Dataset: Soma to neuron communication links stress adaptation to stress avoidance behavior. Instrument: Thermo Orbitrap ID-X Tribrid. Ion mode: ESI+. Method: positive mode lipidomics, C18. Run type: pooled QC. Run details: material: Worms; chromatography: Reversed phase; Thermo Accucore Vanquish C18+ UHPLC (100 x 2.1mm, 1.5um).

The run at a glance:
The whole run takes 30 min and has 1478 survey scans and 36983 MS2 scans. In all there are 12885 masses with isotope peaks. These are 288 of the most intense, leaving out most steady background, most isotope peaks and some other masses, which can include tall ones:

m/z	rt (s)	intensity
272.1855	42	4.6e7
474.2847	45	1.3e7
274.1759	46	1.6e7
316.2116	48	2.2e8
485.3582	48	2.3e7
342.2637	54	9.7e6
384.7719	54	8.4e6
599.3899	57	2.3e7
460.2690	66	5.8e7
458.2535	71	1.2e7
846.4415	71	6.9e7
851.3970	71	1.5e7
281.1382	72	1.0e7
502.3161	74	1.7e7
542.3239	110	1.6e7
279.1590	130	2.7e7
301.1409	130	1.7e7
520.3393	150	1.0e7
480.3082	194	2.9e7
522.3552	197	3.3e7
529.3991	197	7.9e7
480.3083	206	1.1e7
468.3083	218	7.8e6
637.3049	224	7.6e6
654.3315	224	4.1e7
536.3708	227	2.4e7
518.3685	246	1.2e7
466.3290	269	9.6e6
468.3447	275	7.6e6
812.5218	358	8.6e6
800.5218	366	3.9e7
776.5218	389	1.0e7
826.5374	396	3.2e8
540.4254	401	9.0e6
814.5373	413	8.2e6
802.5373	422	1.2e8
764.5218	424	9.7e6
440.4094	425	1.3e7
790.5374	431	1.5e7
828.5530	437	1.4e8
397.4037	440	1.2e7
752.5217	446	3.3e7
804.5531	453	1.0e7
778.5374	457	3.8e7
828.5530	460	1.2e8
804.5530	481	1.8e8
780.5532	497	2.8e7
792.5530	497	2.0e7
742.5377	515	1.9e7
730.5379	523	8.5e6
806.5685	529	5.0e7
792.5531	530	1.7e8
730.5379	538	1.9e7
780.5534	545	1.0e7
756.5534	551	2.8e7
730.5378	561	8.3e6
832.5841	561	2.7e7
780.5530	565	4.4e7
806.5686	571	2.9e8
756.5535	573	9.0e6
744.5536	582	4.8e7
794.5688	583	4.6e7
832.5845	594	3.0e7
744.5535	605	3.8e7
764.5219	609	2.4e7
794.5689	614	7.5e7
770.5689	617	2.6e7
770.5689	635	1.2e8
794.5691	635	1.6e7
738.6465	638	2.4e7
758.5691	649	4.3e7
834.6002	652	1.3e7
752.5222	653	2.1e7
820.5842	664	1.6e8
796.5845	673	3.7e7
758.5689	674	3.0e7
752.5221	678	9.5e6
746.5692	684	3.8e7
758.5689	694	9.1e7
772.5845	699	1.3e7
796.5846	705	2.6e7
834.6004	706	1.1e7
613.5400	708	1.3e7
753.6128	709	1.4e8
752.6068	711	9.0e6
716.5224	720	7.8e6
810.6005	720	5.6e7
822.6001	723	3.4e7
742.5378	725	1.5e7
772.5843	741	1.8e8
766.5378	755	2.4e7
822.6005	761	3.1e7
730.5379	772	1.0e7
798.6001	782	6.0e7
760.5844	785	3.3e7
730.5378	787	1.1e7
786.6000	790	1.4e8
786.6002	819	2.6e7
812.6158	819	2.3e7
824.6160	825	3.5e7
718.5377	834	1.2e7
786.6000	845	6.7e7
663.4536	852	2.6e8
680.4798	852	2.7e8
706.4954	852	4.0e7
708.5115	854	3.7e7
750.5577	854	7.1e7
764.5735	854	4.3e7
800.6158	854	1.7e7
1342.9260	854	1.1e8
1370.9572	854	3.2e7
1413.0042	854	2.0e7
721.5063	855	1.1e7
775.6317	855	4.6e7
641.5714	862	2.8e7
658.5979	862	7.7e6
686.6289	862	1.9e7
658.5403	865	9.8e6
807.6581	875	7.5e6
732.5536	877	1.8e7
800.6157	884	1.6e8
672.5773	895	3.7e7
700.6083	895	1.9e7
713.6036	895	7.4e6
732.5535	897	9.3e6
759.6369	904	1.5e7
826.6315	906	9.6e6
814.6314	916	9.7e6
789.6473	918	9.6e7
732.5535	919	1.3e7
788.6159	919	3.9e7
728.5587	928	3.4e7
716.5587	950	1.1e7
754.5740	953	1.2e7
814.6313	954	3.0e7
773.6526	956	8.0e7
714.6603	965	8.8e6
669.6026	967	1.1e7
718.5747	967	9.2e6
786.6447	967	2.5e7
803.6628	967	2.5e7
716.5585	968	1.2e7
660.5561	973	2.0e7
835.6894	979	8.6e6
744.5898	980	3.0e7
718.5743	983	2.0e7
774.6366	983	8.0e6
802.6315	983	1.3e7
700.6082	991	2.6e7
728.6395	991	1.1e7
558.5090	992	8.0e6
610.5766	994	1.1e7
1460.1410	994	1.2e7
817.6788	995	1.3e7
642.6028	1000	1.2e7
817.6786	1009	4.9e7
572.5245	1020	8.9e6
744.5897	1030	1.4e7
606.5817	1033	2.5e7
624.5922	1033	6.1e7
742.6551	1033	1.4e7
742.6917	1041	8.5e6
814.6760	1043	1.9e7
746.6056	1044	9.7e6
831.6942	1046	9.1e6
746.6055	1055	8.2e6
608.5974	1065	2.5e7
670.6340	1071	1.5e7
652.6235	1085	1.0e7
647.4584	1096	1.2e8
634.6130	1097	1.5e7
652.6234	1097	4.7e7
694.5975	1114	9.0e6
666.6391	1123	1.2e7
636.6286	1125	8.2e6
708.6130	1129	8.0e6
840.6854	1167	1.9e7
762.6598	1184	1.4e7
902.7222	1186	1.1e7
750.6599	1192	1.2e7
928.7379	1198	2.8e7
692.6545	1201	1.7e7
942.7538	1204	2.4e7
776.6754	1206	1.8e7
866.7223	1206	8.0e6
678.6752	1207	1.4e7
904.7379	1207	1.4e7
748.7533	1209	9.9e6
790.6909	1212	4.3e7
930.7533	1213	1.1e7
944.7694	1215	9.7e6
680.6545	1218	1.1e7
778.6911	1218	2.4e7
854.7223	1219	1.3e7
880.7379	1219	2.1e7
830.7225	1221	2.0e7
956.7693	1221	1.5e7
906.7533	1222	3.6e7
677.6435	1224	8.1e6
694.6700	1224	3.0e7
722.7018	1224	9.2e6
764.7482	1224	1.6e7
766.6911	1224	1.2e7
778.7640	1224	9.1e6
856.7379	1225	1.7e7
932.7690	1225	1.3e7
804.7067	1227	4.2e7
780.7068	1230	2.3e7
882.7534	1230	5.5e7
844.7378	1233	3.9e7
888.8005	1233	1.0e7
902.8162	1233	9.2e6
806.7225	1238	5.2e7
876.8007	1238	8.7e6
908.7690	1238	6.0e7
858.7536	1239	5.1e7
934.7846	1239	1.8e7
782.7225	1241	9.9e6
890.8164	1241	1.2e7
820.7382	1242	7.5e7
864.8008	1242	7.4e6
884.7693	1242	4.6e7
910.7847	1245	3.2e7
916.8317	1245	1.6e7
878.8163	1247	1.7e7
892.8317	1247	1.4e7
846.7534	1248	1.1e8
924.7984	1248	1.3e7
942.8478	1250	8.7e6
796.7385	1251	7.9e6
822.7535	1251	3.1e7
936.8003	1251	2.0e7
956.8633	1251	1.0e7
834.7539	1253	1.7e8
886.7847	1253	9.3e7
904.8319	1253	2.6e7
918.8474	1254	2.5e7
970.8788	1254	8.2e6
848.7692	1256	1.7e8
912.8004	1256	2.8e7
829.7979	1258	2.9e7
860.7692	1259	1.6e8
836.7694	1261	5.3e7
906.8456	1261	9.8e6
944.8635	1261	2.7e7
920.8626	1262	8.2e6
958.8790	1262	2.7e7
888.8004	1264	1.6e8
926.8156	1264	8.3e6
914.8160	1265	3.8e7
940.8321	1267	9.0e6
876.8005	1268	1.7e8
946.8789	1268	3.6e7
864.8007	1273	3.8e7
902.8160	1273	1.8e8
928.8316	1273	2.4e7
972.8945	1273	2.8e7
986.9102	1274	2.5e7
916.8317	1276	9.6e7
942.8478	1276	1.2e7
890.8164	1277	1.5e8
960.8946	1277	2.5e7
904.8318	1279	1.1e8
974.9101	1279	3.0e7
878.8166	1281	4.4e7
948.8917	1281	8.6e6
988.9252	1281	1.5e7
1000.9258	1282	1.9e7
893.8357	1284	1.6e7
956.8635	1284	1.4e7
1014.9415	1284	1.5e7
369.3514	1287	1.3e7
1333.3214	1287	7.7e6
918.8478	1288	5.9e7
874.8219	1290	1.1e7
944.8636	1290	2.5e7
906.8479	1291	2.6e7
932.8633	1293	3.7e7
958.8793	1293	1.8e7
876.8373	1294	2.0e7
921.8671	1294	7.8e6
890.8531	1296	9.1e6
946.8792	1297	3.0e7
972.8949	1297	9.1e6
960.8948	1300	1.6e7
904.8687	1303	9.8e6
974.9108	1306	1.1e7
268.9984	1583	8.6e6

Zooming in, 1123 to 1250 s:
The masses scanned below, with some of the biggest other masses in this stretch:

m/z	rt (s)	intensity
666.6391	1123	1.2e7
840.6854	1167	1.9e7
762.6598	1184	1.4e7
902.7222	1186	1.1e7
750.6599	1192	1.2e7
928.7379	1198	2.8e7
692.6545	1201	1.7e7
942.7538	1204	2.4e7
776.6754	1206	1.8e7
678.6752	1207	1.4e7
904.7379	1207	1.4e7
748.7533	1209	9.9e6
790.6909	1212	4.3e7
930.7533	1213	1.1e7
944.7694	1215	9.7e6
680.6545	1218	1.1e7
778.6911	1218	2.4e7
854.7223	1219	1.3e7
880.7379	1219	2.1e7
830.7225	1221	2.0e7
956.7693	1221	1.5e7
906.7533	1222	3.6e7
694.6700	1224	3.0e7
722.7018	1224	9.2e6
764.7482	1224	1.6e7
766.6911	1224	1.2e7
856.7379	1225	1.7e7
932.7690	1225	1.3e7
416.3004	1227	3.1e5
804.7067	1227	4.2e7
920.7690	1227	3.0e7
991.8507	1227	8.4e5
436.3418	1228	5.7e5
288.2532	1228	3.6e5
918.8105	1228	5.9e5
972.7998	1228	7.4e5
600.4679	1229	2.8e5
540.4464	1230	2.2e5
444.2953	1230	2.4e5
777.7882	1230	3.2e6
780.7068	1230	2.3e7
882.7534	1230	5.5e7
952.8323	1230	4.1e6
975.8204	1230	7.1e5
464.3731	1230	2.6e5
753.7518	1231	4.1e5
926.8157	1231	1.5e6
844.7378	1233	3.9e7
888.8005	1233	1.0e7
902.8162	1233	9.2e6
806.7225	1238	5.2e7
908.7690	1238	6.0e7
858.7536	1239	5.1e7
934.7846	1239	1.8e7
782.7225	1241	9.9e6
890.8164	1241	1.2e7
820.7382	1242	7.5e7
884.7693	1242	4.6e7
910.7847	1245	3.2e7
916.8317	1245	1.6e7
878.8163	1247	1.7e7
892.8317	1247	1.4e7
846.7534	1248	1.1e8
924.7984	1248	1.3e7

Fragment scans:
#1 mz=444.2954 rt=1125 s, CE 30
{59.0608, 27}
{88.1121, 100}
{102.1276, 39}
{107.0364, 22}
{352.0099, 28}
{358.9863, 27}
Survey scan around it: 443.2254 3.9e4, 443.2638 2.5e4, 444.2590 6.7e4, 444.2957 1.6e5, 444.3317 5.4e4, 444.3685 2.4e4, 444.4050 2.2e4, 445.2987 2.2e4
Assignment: Formula candidates: C23H42NO7+ 0.37. Fragments with one fitting formula: 102.1276 C6H16N+, 88.1121 C5H14N+. The spectrum may be mixed.

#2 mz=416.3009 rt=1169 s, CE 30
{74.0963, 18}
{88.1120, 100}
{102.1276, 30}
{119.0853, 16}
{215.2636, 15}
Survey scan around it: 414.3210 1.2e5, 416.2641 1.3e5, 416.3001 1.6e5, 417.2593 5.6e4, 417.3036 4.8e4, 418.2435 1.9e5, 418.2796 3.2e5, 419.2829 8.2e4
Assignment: Best ion formula, uncertain: C22H42NO6+. A better scan would help confirm this.
Fragment ions:
119.0853 C9H11+
102.1276 C6H16N+
88.1120 C5H14N+
74.0963 C4H12N+

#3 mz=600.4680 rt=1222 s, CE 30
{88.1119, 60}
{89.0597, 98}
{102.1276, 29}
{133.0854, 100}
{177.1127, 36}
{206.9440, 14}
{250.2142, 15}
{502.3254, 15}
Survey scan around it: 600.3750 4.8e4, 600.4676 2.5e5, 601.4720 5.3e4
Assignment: Ion formula C30H66NO10+; adduct and structure open.
Fragment ions:
177.1127 C8H17O4+
133.0854 C6H13O3+
89.0597 C4H9O2+

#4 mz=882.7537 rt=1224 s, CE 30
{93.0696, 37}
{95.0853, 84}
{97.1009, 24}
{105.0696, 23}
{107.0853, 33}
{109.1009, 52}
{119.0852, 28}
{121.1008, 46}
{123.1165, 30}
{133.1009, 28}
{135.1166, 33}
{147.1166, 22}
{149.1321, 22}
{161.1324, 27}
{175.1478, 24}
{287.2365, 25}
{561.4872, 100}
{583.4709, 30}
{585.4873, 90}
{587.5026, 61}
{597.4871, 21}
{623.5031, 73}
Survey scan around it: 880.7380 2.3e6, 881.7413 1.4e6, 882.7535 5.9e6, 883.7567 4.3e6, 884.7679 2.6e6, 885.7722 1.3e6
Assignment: triacylglycerol; TG 53:6; C56H96O6; [M+NH4]+.
Fragment ions:
623.5031 C41H67O4+
597.4871 C39H65O4+
587.5026 C38H67O4+
585.4873 C38H65O4+
583.4709 C38H63O4+
561.4872 C36H65O4+
287.2365 C20H31O+
175.1478 C13H19+
161.1324 C12H17+
149.1321 C11H17+
147.1166 C11H15+
135.1166 C10H15+
133.1009 C10H13+
123.1165 C9H15+
121.1008 C9H13+
119.0852 C9H11+
109.1009 C8H13+
107.0853 C8H11+
105.0696 C8H9+
97.1009 C7H13+
95.0853 C7H11+
93.0696 C7H9+

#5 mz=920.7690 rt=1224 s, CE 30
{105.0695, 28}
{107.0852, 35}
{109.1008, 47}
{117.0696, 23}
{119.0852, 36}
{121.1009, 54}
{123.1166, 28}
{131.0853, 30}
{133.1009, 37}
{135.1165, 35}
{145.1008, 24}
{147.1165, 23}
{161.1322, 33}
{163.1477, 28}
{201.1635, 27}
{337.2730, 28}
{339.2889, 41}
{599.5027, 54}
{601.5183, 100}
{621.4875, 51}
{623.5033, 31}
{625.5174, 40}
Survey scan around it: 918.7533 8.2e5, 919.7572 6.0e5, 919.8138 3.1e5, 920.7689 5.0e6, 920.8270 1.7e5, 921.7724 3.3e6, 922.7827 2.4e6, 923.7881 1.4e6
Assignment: Level 3: TG 56:8 | C59H98O6 | [M+NH4]+. Sum composition; the individual chains are not resolved.
Fragment ions:
625.5174 C41H69O4+
623.5033 C41H67O4+
621.4875 C41H65O4+
601.5183 C39H69O4+
599.5027 C39H67O4+
339.2889 C21H39O3+
337.2730 C21H37O3+
201.1635 C15H21+
163.1477 C12H19+
161.1322 C12H17+
147.1165 C11H15+
145.1008 C11H13+
135.1165 C10H15+
133.1009 C10H13+
131.0853 C10H11+
123.1166 C9H15+
121.1009 C9H13+
119.0852 C9H11+
117.0696 C9H9+
109.1008 C8H13+
107.0852 C8H11+
105.0695 C8H9+

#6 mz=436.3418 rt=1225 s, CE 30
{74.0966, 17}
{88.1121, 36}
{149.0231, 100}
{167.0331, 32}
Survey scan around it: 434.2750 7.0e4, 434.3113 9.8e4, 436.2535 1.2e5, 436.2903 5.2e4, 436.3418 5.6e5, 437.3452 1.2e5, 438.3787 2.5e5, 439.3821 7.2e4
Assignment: Ion formula C26H46NO4+; adduct and structure open. Class: Benzene and substituted derivatives.
Fragment ions:
167.0331 C8H7O4+
149.0231 C8H5O3+

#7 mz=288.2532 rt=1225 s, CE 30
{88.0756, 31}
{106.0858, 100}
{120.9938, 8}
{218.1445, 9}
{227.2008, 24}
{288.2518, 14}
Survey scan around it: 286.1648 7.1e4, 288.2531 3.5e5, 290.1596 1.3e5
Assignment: Lauryl diethanolamide, CCCCCCCCCCCC(=O)N(CCO)CCO or a close isomer (C16H33NO3, [M+H]+). Class: Fatty Acyls.
Ranked candidates for C16H33NO3 [M+H]+:
Lauryl diethanolamide, CCCCCCCCCCCC(=O)N(CCO)CCO 0.16
other 0.84
Fragment ions:
288.2518 precursor
227.2008 C14H27O2+
106.0858 C4H12NO2+
88.0756 C4H10NO+

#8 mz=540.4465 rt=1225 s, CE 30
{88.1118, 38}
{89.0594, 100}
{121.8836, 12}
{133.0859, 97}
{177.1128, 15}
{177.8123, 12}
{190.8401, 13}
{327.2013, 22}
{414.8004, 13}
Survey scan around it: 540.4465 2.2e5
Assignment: Ion formula C28H62NO8+; adduct and structure open. Class: Organooxygen compounds.
Fragment ions:
327.2013 C14H31O8+

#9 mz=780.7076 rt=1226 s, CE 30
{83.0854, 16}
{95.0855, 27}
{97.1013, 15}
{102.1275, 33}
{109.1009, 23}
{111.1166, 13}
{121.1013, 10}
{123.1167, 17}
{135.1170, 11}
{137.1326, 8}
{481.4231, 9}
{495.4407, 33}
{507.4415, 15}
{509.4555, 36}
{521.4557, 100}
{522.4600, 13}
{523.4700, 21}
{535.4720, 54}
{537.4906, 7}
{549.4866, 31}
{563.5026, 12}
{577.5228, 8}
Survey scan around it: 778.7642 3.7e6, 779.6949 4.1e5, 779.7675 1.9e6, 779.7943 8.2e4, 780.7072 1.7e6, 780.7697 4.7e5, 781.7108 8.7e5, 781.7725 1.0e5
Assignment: Ion formula C48H94NO6+; adduct and structure open. Class: Glycerolipids.
Fragment ions:
563.5026 C36H67O4+
549.4866 C35H65O4+
535.4720 C34H63O4+
523.4700 C33H63O4+
521.4557 C33H61O4+
509.4555 C32H61O4+
495.4407 C31H59O4+
481.4231 C30H57O4+
137.1326 C10H17+
135.1170 C10H15+
123.1167 C9H15+
121.1013 C9H13+
111.1166 C8H15+
109.1009 C8H13+
97.1013 C7H13+
95.0855 C7H11+
83.0854 C6H11+

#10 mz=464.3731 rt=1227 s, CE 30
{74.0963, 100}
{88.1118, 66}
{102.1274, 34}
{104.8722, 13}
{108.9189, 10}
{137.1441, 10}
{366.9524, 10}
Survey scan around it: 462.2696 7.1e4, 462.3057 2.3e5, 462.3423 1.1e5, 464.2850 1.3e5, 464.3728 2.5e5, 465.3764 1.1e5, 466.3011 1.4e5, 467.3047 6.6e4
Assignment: Ion formula C28H50NO4+; adduct and structure open.
Fragment ions:
102.1274 C6H16N+
88.1118 C5H14N+
74.0963 C4H12N+

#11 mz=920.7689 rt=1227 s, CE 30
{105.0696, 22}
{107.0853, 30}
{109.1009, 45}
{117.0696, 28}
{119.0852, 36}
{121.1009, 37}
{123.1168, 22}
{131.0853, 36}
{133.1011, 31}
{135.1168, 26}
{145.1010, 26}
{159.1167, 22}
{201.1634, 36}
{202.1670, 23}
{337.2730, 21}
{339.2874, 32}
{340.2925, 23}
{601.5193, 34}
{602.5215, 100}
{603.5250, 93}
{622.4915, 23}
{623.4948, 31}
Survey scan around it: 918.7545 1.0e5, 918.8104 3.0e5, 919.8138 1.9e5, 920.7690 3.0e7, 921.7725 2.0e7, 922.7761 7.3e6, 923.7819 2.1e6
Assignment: Ion formula C59H102NO6+; adduct and structure open. Class: Glycerolipids.
Fragment ions:
601.5193 C39H69O4+
337.2730 C21H37O3+
201.1634 C15H21+
159.1167 C12H15+
145.1010 C11H13+
135.1168 C10H15+
133.1011 C10H13+
131.0853 C10H11+
123.1168 C9H15+
121.1009 C9H13+
119.0852 C9H11+
117.0696 C9H9+
109.1009 C8H13+
107.0853 C8H11+
105.0696 C8H9+

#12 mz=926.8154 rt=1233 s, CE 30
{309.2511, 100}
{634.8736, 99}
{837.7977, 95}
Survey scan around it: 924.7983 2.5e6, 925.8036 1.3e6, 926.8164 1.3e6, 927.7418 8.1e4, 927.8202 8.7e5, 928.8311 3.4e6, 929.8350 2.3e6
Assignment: Best ion formula, uncertain: C59H108NO6+. A better scan would help confirm this.

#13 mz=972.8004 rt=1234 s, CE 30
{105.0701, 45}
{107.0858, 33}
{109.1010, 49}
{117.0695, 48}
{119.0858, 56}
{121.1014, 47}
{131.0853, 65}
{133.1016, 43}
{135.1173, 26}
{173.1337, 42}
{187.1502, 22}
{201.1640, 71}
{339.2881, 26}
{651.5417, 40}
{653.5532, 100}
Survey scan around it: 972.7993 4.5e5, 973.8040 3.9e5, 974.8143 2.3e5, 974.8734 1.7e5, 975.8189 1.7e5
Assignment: Ion formula C63H106NO6+; adduct and structure open. Class: Glycerolipids.
Fragment ions:
653.5532 C46H71NO+•
651.5417 C39H73NO6+•
339.2881 C21H39O3+
201.1640 C15H21+
135.1173 C10H15+
133.1016 C10H13+
131.0853 C10H11+
121.1014 C9H13+
119.0858 C9H11+
117.0695 C9H9+
109.1010 C8H13+
107.0858 C8H11+
105.0701 C8H9+

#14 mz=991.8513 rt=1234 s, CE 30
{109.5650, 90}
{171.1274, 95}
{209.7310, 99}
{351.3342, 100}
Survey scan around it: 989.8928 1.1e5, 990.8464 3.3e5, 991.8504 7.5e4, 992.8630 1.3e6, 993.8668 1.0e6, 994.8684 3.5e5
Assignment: Best ion formula, uncertain: C64H112NO6+. What was isolated is the M+1 isotope of that ion.

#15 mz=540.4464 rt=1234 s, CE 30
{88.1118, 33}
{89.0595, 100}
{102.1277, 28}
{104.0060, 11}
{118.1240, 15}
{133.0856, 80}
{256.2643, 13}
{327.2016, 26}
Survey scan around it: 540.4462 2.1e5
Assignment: Best ion formula, uncertain: C28H62NO8+.
Fragment ions:
327.2016 C14H31O8+

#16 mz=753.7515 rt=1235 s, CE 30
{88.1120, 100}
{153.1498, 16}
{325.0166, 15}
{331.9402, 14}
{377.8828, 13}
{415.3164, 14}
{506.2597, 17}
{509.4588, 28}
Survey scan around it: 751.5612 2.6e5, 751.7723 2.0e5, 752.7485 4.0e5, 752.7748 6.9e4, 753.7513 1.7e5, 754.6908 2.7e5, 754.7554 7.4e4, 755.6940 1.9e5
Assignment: Best ion formula, uncertain: C48H98NO4+. What was isolated is the M+1 isotope of that ion.

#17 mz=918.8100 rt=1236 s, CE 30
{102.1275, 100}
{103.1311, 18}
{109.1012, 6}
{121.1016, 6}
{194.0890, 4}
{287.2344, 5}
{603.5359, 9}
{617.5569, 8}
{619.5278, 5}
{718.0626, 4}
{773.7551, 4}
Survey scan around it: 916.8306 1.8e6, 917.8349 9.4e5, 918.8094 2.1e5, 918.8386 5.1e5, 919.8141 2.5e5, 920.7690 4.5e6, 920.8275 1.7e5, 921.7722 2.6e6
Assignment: Fragments with one fitting formula: 109.1012 C8H13+, 102.1275 C6H16N+. The spectrum may be mixed.

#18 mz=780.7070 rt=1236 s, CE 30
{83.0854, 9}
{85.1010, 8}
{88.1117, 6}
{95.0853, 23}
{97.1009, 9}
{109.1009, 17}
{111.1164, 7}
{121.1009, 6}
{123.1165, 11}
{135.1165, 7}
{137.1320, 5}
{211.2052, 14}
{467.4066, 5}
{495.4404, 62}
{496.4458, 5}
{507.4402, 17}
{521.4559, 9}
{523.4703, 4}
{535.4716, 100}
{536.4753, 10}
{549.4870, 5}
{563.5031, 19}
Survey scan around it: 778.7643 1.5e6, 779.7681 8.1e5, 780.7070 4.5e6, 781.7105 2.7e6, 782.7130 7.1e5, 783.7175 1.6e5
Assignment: [M+NH4]+ of TG 45:1, C48H90O6 (rule-based lipid annotation). Sum composition; the individual chains are not resolved.
Fragment ions:
563.5031 C36H67O4+
549.4870 C35H65O4+
535.4716 C34H63O4+
521.4559 C33H61O4+
507.4402 C32H59O4+
495.4404 C31H59O4+
211.2052 C14H27O+
137.1320 C10H17+
135.1165 C10H15+
123.1165 C9H15+
121.1009 C9H13+
111.1164 C8H15+
109.1009 C8H13+
97.1009 C7H13+
95.0853 C7H11+
88.1117 C5H14N+
85.1010 C6H13+
83.0854 C6H11+

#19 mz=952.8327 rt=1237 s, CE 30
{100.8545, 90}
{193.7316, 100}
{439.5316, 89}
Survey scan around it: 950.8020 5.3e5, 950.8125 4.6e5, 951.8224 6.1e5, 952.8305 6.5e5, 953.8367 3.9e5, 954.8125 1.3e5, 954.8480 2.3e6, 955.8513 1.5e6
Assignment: Best ion formula, uncertain: C61H110NO6+. A better scan would help confirm this. Some main peaks are unassigned, so the spectrum may be mixed.

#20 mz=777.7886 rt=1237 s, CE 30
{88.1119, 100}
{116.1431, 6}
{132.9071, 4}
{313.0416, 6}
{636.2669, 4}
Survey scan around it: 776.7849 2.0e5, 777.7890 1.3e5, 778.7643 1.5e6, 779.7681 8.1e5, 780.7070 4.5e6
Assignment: Fragments with one fitting formula: 116.1431 C7H18N+, 88.1119 C5H14N+.

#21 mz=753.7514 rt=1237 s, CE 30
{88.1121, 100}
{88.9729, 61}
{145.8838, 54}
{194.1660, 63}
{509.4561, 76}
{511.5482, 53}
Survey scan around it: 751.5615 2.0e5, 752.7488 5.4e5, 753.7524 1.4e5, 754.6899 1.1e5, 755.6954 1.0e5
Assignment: Best ion formula, uncertain: C48H98NO4+. What was isolated is the M+1 isotope of that ion.

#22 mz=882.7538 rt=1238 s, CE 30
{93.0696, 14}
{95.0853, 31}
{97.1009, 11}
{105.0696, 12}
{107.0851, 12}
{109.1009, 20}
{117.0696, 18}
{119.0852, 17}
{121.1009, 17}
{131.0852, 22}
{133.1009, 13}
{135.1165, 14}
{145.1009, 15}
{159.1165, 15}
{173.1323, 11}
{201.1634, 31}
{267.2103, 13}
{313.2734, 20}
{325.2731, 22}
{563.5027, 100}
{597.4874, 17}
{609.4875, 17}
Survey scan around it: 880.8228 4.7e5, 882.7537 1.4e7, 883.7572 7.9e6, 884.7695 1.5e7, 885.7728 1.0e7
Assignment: [M+NH4]+ of TG 53:6, C56H96O6 (rule-based lipid annotation).
Fragment ions:
609.4875 C40H65O4+
597.4874 C39H65O4+
563.5027 C36H67O4+
325.2731 C20H37O3+
313.2734 C19H37O3+
267.2103 C20H27+
201.1634 C15H21+
173.1323 C13H17+
159.1165 C12H15+
145.1009 C11H13+
135.1165 C10H15+
133.1009 C10H13+
131.0852 C10H11+
121.1009 C9H13+
119.0852 C9H11+
117.0696 C9H9+
109.1009 C8H13+
107.0851 C8H11+
105.0696 C8H9+
97.1009 C7H13+
95.0853 C7H11+
93.0696 C7H9+

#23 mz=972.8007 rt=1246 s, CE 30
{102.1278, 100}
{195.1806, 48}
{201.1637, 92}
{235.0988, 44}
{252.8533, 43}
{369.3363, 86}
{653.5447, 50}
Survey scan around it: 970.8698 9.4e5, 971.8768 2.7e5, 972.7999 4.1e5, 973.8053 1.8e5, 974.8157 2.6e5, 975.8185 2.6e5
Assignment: Best ion formula, uncertain: C63H106NO6+.
Fragment ions:
369.3363 C23H45O3+
235.0988 C16H13NO+•
201.1637 C15H21+

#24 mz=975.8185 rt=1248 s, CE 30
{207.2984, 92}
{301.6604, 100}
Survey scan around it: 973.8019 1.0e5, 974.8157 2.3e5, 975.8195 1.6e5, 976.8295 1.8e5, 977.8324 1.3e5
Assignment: Best ion formula, uncertain: C63H108NO6+. What was isolated is the M+1 isotope of that ion.

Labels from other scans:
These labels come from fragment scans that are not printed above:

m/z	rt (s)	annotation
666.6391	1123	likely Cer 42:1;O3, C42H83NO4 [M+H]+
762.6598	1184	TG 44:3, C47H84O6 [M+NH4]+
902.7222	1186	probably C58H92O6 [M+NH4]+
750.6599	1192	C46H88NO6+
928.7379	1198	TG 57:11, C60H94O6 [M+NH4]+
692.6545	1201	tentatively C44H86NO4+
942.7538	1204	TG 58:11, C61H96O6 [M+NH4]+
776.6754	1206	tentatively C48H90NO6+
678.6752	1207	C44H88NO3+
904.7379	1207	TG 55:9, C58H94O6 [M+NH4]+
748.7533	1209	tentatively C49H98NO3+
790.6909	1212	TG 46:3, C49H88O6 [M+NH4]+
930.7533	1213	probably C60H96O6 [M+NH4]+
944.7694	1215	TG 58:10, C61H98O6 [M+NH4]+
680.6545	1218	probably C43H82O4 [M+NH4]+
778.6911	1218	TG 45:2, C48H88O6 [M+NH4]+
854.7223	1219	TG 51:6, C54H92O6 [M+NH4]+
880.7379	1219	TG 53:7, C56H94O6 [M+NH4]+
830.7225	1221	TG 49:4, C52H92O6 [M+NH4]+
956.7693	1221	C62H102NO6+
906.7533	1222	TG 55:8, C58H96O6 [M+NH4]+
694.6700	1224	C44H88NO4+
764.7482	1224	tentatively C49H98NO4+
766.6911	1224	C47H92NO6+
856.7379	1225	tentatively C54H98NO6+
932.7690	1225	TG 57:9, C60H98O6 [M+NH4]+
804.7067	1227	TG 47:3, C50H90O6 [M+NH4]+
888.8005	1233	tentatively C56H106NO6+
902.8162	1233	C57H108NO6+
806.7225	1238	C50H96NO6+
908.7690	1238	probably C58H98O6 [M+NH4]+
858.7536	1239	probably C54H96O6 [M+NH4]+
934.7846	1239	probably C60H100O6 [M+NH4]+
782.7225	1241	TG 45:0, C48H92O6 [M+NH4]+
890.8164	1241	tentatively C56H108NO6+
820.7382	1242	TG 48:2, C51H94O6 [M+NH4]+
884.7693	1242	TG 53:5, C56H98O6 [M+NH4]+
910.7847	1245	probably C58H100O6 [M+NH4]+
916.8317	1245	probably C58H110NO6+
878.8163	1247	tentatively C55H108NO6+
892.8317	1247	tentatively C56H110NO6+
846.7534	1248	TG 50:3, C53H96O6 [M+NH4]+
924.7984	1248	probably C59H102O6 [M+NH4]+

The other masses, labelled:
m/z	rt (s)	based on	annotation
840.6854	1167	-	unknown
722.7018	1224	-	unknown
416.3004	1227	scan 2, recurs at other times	tentatively C22H42NO6+ (perhaps background, or a peak's tail)
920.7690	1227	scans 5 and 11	TG 56:8, C59H98O6 [M+NH4]+
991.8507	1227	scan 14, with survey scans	probably an isotope peak of 990.8476
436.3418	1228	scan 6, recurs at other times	C26H46NO4+ (perhaps background, or a peak's tail)
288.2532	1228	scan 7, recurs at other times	Lauryl diethanolamide or an isomer, C16H33NO3 [M+H]+, usually a lab contaminant (perhaps background, or a peak's tail)
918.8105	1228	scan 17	unknown
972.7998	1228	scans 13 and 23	C63H106NO6+
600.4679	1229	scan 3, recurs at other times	C30H66NO10+ (perhaps background, or a peak's tail)
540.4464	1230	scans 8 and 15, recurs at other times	C28H62NO8+ (perhaps background, or a peak's tail)
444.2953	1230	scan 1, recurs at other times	unknown (perhaps background, or a peak's tail)
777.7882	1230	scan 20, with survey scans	probably an isotope peak of 776.7849
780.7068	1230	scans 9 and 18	TG 45:1, C48H90O6 [M+NH4]+
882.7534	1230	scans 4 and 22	TG 53:6, C56H96O6 [M+NH4]+
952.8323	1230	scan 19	tentatively C61H110NO6+ (the spectrum may be mixed)
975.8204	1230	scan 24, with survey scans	probably an isotope peak of 974.8155
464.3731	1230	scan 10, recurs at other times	C28H50NO4+ (perhaps background, or a peak's tail)
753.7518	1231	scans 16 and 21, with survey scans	probably an isotope peak of 752.7481
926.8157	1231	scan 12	tentatively C59H108NO6+
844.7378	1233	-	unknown